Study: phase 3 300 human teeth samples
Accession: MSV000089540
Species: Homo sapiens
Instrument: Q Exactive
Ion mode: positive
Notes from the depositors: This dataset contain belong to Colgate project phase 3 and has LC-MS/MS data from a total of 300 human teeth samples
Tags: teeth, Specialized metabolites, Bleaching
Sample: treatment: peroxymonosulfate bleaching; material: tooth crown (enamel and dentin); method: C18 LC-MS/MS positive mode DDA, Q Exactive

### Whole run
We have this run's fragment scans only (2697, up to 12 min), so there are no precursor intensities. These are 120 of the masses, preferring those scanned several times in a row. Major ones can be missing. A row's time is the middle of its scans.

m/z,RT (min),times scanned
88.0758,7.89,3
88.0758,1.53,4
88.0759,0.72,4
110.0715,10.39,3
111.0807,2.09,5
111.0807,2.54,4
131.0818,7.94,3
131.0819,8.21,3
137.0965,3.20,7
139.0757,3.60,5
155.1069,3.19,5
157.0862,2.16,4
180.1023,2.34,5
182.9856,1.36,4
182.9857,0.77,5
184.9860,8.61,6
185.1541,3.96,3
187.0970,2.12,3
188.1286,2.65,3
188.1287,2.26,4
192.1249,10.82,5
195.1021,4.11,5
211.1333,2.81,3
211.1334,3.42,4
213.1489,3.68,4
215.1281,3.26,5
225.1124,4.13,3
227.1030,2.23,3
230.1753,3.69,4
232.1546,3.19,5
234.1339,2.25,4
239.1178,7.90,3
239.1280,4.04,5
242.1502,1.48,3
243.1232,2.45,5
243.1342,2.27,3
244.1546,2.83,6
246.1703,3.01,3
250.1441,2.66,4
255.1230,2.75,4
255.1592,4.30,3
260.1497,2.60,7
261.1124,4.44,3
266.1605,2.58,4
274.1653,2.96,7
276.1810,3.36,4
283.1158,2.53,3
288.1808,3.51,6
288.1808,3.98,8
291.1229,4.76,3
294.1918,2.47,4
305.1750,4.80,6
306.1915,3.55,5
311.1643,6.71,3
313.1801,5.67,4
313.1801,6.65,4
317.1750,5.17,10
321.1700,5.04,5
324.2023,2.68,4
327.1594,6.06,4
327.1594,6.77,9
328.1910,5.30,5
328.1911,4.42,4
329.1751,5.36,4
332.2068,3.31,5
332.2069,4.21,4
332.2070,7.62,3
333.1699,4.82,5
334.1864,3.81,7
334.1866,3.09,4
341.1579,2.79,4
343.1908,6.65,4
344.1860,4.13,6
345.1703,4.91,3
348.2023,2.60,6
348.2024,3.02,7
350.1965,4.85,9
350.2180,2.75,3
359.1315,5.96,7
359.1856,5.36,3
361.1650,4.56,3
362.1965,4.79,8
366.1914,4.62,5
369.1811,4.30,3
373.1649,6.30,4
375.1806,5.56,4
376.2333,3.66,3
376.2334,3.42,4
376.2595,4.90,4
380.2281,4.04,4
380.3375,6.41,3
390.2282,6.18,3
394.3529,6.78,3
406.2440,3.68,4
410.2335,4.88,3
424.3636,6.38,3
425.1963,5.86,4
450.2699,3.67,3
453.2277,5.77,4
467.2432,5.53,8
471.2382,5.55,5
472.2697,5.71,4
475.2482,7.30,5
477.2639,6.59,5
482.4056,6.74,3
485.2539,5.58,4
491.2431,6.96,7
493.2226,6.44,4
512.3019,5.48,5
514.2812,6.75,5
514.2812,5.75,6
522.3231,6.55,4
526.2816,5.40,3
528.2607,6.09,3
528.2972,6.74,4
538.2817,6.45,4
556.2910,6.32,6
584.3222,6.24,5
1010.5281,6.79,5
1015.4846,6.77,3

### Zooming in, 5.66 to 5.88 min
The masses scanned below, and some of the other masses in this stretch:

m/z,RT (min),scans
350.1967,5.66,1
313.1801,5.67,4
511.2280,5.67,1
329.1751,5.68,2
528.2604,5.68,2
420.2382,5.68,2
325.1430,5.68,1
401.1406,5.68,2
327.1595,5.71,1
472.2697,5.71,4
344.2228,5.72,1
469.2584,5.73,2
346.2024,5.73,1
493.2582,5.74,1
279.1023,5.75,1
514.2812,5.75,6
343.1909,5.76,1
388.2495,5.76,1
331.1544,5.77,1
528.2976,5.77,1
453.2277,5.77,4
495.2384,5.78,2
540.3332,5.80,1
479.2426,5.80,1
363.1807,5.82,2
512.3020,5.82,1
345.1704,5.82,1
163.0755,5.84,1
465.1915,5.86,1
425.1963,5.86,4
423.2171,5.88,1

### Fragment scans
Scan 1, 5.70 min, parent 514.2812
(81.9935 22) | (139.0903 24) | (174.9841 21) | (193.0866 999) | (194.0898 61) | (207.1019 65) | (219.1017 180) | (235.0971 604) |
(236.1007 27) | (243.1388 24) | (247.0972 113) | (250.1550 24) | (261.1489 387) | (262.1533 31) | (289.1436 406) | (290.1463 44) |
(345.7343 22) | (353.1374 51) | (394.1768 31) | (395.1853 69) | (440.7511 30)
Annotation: Tentative composition C29H40NO7+. (p = 0.58).
Peak assignments:
m/z 193.0866 C11H13O3+
m/z 207.1019 C12H15O3+
m/z 219.1017 C13H15O3+
m/z 235.0971 C13H15O4+
m/z 247.0972 C14H15O4+
m/z 261.1489 C16H21O3+
m/z 289.1436 C17H21O4+
m/z 395.1853 C24H27O5+ loss of C5H13NO2

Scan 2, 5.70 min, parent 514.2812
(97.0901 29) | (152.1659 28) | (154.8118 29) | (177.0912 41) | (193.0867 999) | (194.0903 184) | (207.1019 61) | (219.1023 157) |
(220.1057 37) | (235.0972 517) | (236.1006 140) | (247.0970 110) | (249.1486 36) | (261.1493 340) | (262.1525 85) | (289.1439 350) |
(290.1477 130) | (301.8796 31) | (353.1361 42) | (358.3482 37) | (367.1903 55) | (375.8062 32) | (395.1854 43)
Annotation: Tentative composition C29H40NO7+. (p = 0.58).
Peak assignments:
m/z 177.0912 C11H13O2+
m/z 193.0867 C11H13O3+
m/z 207.1019 C12H15O3+
m/z 219.1023 C13H15O3+
m/z 235.0972 C13H15O4+
m/z 247.0970 C14H15O4+
m/z 261.1493 C16H21O3+
m/z 289.1439 C17H21O4+
m/z 367.1903 C23H27O4+ loss of C6H13NO3
m/z 395.1854 C24H27O5+ loss of C5H13NO2

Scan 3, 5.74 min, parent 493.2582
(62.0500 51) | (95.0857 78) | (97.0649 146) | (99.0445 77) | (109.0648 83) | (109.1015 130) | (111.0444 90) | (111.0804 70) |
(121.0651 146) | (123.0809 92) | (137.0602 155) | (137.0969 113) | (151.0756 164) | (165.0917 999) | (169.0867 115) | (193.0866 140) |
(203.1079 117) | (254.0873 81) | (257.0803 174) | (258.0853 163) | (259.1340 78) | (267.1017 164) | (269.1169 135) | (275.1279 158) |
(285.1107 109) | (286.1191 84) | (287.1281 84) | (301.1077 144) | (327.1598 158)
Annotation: Small ions: 137.0969 C9H13O+, 121.0651 C8H9O+, 111.0444 C6H7O2+, 109.1015 C8H13+, 99.0445 C5H7O2+, 97.0649 C6H9O+, 95.0857 C7H11+.

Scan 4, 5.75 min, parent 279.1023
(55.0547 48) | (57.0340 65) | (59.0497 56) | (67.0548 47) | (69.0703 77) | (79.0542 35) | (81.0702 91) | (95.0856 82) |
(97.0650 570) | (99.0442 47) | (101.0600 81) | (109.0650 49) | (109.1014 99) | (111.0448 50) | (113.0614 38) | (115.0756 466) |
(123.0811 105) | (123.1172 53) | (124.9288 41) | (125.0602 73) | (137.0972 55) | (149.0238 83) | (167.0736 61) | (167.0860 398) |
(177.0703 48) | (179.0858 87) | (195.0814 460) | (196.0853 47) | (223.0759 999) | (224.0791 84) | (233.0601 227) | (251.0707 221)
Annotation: Ion formula C18H15O3+; adduct and structure open. (p = 0.99).
Candidates for C18H14O3 [M+H]+, with the chance of each:
2-ethoxy-3-phenylnaphthalene-1,4-dione, CCOC1=C(c2ccccc2)C(=O)c2ccccc2C1=O, p=0.10
2-ethoxy-6-phenylnaphthalene-1,4-dione, CCOC1=CC(=O)c2cc(-c3ccccc3)ccc2C1=O, p=0.06
2-ethoxy-5-phenylnaphthalene-1,4-dione, CCOC1=CC(=O)c2c(cccc2-c2ccccc2)C1=O, p=0.04
something else, p=0.80
Peak assignments:
m/z 55.0547 C4H7+
m/z 57.0340 C3H5O+
m/z 59.0497 C3H7O+
m/z 67.0548 C5H7+
m/z 81.0702 C6H9+ loss of C12H6O3
m/z 97.0650 C6H9O+ loss of C12H6O2
m/z 99.0442 C5H7O2+ loss of C13H8O
m/z 109.0650 C7H9O+ loss of C11H6O2
m/z 111.0448 C6H7O2+ loss of C12H8O
m/z 125.0602 C7H9O2+ loss of C11H6O
m/z 149.0238 C8H5O3+ loss of C10H10
m/z 167.0860 C13H11+ loss of C5H4O3
m/z 177.0703 C14H9+ loss of C4H6O3
m/z 179.0858 C14H11+ loss of C4H4O3
m/z 195.0814 C14H11O+ loss of C4H4O2
m/z 223.0759 C15H11O2+ loss of C3H4O
m/z 233.0601 C16H9O2+ loss of C2H6O
m/z 251.0707 C16H11O3+ loss of C2H4

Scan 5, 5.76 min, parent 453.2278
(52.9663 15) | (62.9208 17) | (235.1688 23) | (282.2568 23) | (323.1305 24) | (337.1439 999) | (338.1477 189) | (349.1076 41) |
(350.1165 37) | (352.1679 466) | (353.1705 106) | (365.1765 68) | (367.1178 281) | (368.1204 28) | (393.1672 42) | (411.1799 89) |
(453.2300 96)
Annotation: Likely formula C27H32O6 ([M+H]+, ion C27H33O6+). (p = 0.89).
Peak assignments:
m/z 337.1439 C21H21O4+ loss of C6H12O2
m/z 352.1679 C22H24O4+•
m/z 365.1765 C23H25O4+ loss of C4H8O2
m/z 367.1178 C21H19O6+ loss of C6H14
m/z 411.1799 C24H27O6+ loss of C3H6
m/z 453.2300 C27H33O6+ precursor

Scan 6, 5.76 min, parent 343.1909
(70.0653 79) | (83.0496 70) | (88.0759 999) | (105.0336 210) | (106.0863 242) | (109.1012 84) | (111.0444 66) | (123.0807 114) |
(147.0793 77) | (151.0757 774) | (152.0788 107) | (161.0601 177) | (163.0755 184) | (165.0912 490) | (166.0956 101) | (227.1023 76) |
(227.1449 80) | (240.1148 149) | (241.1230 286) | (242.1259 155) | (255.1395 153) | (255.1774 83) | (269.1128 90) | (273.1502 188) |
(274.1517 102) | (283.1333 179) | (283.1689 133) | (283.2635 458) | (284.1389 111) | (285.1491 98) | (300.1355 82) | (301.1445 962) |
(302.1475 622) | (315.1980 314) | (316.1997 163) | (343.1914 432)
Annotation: Likely formula C21H26O4 ([M+H]+, ion C21H27O4+). (p = 0.84).
Peak assignments:
m/z 83.0496 C5H7O+
m/z 105.0336 C7H5O+
m/z 109.1012 C8H13+
m/z 111.0444 C6H7O2+
m/z 151.0757 C9H11O2+ loss of C12H16O2
m/z 161.0601 C10H9O2+ loss of C11H18O2
m/z 163.0755 C10H11O2+ loss of C11H16O2
m/z 165.0912 C10H13O2+ loss of C11H14O2
m/z 240.1148 C16H16O2+•
m/z 241.1230 C16H17O2+ loss of C5H10O2
m/z 255.1395 C17H19O2+ loss of C4H8O2
m/z 273.1502 C17H21O3+ loss of C4H6O
m/z 283.1333 C18H19O3+ loss of C3H8O
m/z 283.1689 C19H23O2+ loss of C2H4O2
m/z 285.1491 C18H21O3+ loss of C3H6O
m/z 301.1445 C18H21O4+ loss of C3H6
m/z 343.1914 C21H27O4+ precursor

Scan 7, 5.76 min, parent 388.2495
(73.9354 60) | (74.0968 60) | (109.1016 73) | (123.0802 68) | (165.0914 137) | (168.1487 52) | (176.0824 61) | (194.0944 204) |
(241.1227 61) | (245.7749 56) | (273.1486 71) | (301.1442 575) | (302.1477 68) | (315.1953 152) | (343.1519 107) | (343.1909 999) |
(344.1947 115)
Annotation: Mass differences fit C2H7N to 343.1909. Candidate ion formulas, none certain: C23H34NO4+ 0.78. If C23H34NO4+: assigned ions: 343.1909 C21H27O4+, 315.1953 C20H27O3+, 301.1442 C18H21O4+, 273.1486 C17H21O3+, 241.1227 C16H17O2+, 165.0914 C10H13O2+, 109.1016 C8H13+, 74.0968 C4H12N+.

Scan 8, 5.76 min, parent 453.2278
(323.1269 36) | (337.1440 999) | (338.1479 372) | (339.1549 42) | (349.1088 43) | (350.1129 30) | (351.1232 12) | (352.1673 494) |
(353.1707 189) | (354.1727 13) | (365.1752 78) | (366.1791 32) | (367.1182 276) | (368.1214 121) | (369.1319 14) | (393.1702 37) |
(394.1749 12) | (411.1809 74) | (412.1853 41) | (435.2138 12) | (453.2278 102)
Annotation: Likely formula C27H32O6 ([M+H]+, ion C27H33O6+). (p = 0.89).
Peak assignments:
m/z 337.1440 C21H21O4+ loss of C6H12O2
m/z 352.1673 C22H24O4+•
m/z 365.1752 C23H25O4+ loss of C4H8O2
m/z 367.1182 C21H19O6+ loss of C6H14
m/z 411.1809 C24H27O6+ loss of C3H6
m/z 453.2278 C27H33O6+ precursor

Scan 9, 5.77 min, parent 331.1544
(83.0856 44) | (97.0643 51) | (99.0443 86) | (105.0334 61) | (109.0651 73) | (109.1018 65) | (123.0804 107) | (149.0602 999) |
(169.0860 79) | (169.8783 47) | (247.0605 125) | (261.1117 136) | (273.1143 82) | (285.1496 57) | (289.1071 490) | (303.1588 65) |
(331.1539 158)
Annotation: Ion formula C19H23O5+; adduct and structure open. (p = 0.99).
Peak assignments:
m/z 83.0856 C6H11+
m/z 97.0643 C6H9O+
m/z 99.0443 C5H7O2+
m/z 105.0334 C7H5O+
m/z 109.0651 C7H9O+
m/z 109.1018 C8H13+
m/z 149.0602 C9H9O2+ loss of C10H14O3
m/z 169.0860 C9H13O3+ loss of C10H10O2
m/z 247.0605 C13H11O5+ loss of C6H12
m/z 261.1117 C15H17O4+ loss of C4H6O
m/z 285.1496 C18H21O3+ loss of CH2O2
m/z 289.1071 C16H17O5+ loss of C3H6
m/z 303.1588 C18H23O4+ loss of CO
m/z 331.1539 C19H23O5+ precursor

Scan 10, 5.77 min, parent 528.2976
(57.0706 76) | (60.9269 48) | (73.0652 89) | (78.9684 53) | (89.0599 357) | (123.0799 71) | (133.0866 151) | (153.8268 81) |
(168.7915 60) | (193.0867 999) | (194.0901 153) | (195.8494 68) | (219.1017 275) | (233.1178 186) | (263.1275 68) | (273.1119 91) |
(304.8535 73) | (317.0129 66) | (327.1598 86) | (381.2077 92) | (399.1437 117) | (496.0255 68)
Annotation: Small ions: 133.0866 C6H13O3+, 89.0599 C4H9O2+, 73.0652 C4H9O+, 57.0706 C4H9+. Often a marker: 133.0866 (polyethylene glycol unit), 89.0599 (polyethylene glycol unit); isomers are possible. Candidate ion formulas, none certain: C30H42NO7+ 0.31.

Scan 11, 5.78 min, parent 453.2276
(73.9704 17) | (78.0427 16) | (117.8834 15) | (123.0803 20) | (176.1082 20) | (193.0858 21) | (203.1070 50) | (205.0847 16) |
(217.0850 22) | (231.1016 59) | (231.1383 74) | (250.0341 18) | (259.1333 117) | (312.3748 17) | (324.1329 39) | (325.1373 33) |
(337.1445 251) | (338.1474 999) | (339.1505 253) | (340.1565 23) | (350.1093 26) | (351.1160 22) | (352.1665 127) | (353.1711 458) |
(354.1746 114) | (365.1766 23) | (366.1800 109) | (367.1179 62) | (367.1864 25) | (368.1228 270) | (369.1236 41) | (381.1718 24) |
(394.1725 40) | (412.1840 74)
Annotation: Tentative composition C27H33O6+. This scan alone may not settle the call. Much of the strong signal is not assigned to this ion.

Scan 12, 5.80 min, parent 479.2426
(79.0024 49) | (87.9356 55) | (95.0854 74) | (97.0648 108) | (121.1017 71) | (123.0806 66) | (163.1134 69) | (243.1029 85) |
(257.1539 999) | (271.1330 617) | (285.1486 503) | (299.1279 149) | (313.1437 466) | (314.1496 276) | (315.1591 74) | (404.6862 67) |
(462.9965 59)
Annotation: Small ions: 121.1017 C9H13+, 95.0854 C7H11+.

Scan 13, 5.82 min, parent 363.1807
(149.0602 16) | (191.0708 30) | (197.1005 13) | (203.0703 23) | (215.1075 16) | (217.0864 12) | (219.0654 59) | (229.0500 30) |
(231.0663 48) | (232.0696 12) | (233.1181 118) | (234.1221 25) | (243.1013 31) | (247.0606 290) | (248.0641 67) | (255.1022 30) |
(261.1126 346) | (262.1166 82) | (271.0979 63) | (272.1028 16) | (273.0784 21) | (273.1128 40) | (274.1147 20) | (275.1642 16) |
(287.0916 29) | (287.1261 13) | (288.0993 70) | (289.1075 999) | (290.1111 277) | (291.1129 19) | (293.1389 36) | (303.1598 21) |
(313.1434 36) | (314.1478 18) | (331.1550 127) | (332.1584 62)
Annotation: Likely formula C20H26O6 ([M+H]+, ion C20H27O6+). (p = 0.95).
Peak assignments:
m/z 219.0654 C12H11O4+ loss of C8H16O2
m/z 231.0663 C13H11O4+ loss of C7H16O2
m/z 233.1181 C14H17O3+ loss of C6H10O3
m/z 247.0606 C13H11O5+ loss of C7H16O
m/z 261.1126 C15H17O4+ loss of C5H10O2
m/z 289.1075 C16H17O5+ loss of C4H10O
m/z 331.1550 C19H23O5+ loss of CH4O

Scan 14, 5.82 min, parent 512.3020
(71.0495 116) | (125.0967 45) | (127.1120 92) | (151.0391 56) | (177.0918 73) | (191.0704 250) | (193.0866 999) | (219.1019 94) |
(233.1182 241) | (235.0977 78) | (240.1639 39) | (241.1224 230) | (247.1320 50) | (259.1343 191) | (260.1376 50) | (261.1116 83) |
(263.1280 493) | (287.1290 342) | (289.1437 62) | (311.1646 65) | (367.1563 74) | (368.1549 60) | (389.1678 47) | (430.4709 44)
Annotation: Tentative composition C30H42NO6+. This scan alone may not settle the call. (p = 0.70).
Peak assignments:
m/z 71.0495 C4H7O+
m/z 125.0967 C8H13O+
m/z 127.1120 C8H15O+
m/z 151.0391 C8H7O3+
m/z 177.0918 C11H13O2+
m/z 191.0704 C11H11O3+
m/z 193.0866 C11H13O3+
m/z 219.1019 C13H15O3+
m/z 233.1182 C14H17O3+
m/z 235.0977 C13H15O4+
m/z 241.1224 C16H17O2+
m/z 259.1343 C16H19O3+
m/z 263.1280 C15H19O4+
m/z 287.1290 C17H19O4+
m/z 289.1437 C17H21O4+
m/z 311.1646 C20H23O3+
m/z 367.1563 C22H23O5+ loss of C8H19NO

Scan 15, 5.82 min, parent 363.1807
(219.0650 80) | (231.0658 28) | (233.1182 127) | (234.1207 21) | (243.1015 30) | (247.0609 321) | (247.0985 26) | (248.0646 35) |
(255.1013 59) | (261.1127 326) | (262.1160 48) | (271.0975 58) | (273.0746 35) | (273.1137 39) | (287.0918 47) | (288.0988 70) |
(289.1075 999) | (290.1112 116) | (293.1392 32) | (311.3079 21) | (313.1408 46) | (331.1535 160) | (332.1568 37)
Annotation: Likely formula C20H26O6 ([M+H]+, ion C20H27O6+). (p = 0.96).
Peak assignments:
m/z 219.0650 C12H11O4+ loss of C8H16O2
m/z 233.1182 C14H17O3+ loss of C6H10O3
m/z 247.0609 C13H11O5+ loss of C7H16O
m/z 261.1127 C15H17O4+ loss of C5H10O2
m/z 289.1075 C16H17O5+ loss of C4H10O
m/z 331.1535 C19H23O5+ loss of CH4O

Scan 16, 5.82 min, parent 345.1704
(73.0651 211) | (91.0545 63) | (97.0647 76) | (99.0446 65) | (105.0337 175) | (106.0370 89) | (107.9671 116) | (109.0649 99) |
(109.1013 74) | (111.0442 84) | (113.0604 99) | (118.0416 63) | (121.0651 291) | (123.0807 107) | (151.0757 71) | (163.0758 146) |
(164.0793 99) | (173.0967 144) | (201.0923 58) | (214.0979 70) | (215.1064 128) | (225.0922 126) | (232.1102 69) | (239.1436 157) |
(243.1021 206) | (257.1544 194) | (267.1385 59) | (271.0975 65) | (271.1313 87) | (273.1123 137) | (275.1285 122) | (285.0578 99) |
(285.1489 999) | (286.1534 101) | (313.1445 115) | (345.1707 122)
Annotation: Likely formula C20H24O5 ([M+H]+, ion C20H25O5+). (p = 0.91).
Candidates for C20H24O5 [M+H]+, with the chance of each:
COC(=O)C(C)(C)c1cc(O)c(C2=CC(=O)C3CC2C3(C)C)c(O)c1, p=0.06
COC(=O)C1=CCCC2C13CCC(C)C21CC(c2ccoc2)OC1O3, p=0.04
something else, p=0.90
Peak assignments:
m/z 73.0651 C4H9O+
m/z 91.0545 C7H7+
m/z 97.0647 C6H9O+
m/z 99.0446 C5H7O2+
m/z 105.0337 C7H5O+
m/z 109.0649 C7H9O+
m/z 109.1013 C8H13+
m/z 111.0442 C6H7O2+
m/z 113.0604 C6H9O2+
m/z 121.0651 C8H9O+
m/z 151.0757 C9H11O2+ loss of C11H14O3
m/z 163.0758 C10H11O2+ loss of C10H14O3
m/z 173.0967 C12H13O+ loss of C8H12O4
m/z 201.0923 C13H13O2+ loss of C7H12O3
m/z 215.1064 C14H15O2+ loss of C6H10O3
m/z 225.0922 C15H13O2+ loss of C5H12O3
m/z 239.1436 C17H19O+ loss of C3H6O4
m/z 243.1021 C15H15O3+ loss of C5H10O2
m/z 257.1544 C17H21O2+ loss of C3H4O3
m/z 267.1385 C18H19O2+ loss of C2H6O3
m/z 271.0975 C16H15O4+ loss of C4H10O
m/z 273.1123 C16H17O4+ loss of C4H8O
m/z 275.1285 C16H19O4+ loss of C4H6O
m/z 285.1489 C18H21O3+ loss of C2H4O2
m/z 313.1445 C19H21O4+ loss of CH4O
m/z 345.1707 C20H25O5+ precursor

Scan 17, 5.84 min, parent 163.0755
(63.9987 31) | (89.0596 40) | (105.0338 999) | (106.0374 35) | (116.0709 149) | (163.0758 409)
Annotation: Ion formula C10H11O2+; adduct and structure open. (p = 1.00).
Candidates for C10H10O2 [M+H]+, with the chance of each:
Benzoylacetone, CC(=O)CC(=O)c1ccccc1, p=0.48
Allyl benzoate, C=CCOC(=O)c1ccccc1, p=0.10
something else, p=0.42
Peak assignments:
m/z 105.0338 C7H5O+ loss of C3H6O
m/z 163.0758 C10H11O2+ precursor

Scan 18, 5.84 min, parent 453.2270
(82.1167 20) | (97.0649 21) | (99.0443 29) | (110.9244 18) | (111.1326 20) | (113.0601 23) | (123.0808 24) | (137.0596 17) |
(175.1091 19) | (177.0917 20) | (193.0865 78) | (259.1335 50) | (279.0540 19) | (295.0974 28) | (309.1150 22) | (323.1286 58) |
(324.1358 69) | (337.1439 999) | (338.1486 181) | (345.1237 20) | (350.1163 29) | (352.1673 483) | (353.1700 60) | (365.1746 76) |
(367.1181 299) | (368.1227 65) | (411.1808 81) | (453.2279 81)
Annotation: Likely formula C27H32O6 ([M+H]+, ion C27H33O6+). (p = 0.87).
Peak assignments:
m/z 193.0865 C11H13O3+
m/z 259.1335 C16H19O3+ loss of C11H14O3
m/z 323.1286 C20H19O4+ loss of C7H14O2
m/z 337.1439 C21H21O4+ loss of C6H12O2
m/z 352.1673 C22H24O4+•
m/z 365.1746 C23H25O4+ loss of C4H8O2
m/z 367.1181 C21H19O6+ loss of C6H14
m/z 411.1808 C24H27O6+ loss of C3H6
m/z 453.2279 C27H33O6+ precursor

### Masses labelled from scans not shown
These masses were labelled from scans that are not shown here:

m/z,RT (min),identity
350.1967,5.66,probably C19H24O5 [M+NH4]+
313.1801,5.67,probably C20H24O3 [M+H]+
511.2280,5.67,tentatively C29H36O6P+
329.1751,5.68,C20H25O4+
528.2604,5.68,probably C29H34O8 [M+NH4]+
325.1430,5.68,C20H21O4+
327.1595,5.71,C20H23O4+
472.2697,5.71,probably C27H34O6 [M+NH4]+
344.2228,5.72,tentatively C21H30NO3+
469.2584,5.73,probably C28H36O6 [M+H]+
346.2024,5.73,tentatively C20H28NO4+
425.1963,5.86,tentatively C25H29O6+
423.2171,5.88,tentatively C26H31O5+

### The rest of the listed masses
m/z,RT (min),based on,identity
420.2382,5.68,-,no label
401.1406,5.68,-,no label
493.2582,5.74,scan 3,no label
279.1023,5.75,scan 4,C18H15O3+
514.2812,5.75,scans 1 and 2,tentatively C29H40NO7+
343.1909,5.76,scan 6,probably C21H26O4 [M+H]+
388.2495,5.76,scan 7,no label
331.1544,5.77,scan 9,C19H23O5+
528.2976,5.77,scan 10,no label
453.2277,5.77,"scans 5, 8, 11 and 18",probably C27H32O6 [M+H]+
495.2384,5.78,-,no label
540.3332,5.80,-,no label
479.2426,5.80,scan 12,no label
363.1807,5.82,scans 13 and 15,probably C20H26O6 [M+H]+
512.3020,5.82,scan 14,tentatively C30H42NO6+
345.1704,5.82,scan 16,probably C20H24O5 [M+H]+
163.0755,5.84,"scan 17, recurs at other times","C10H11O2+ (perhaps background, or a peak's tail)"
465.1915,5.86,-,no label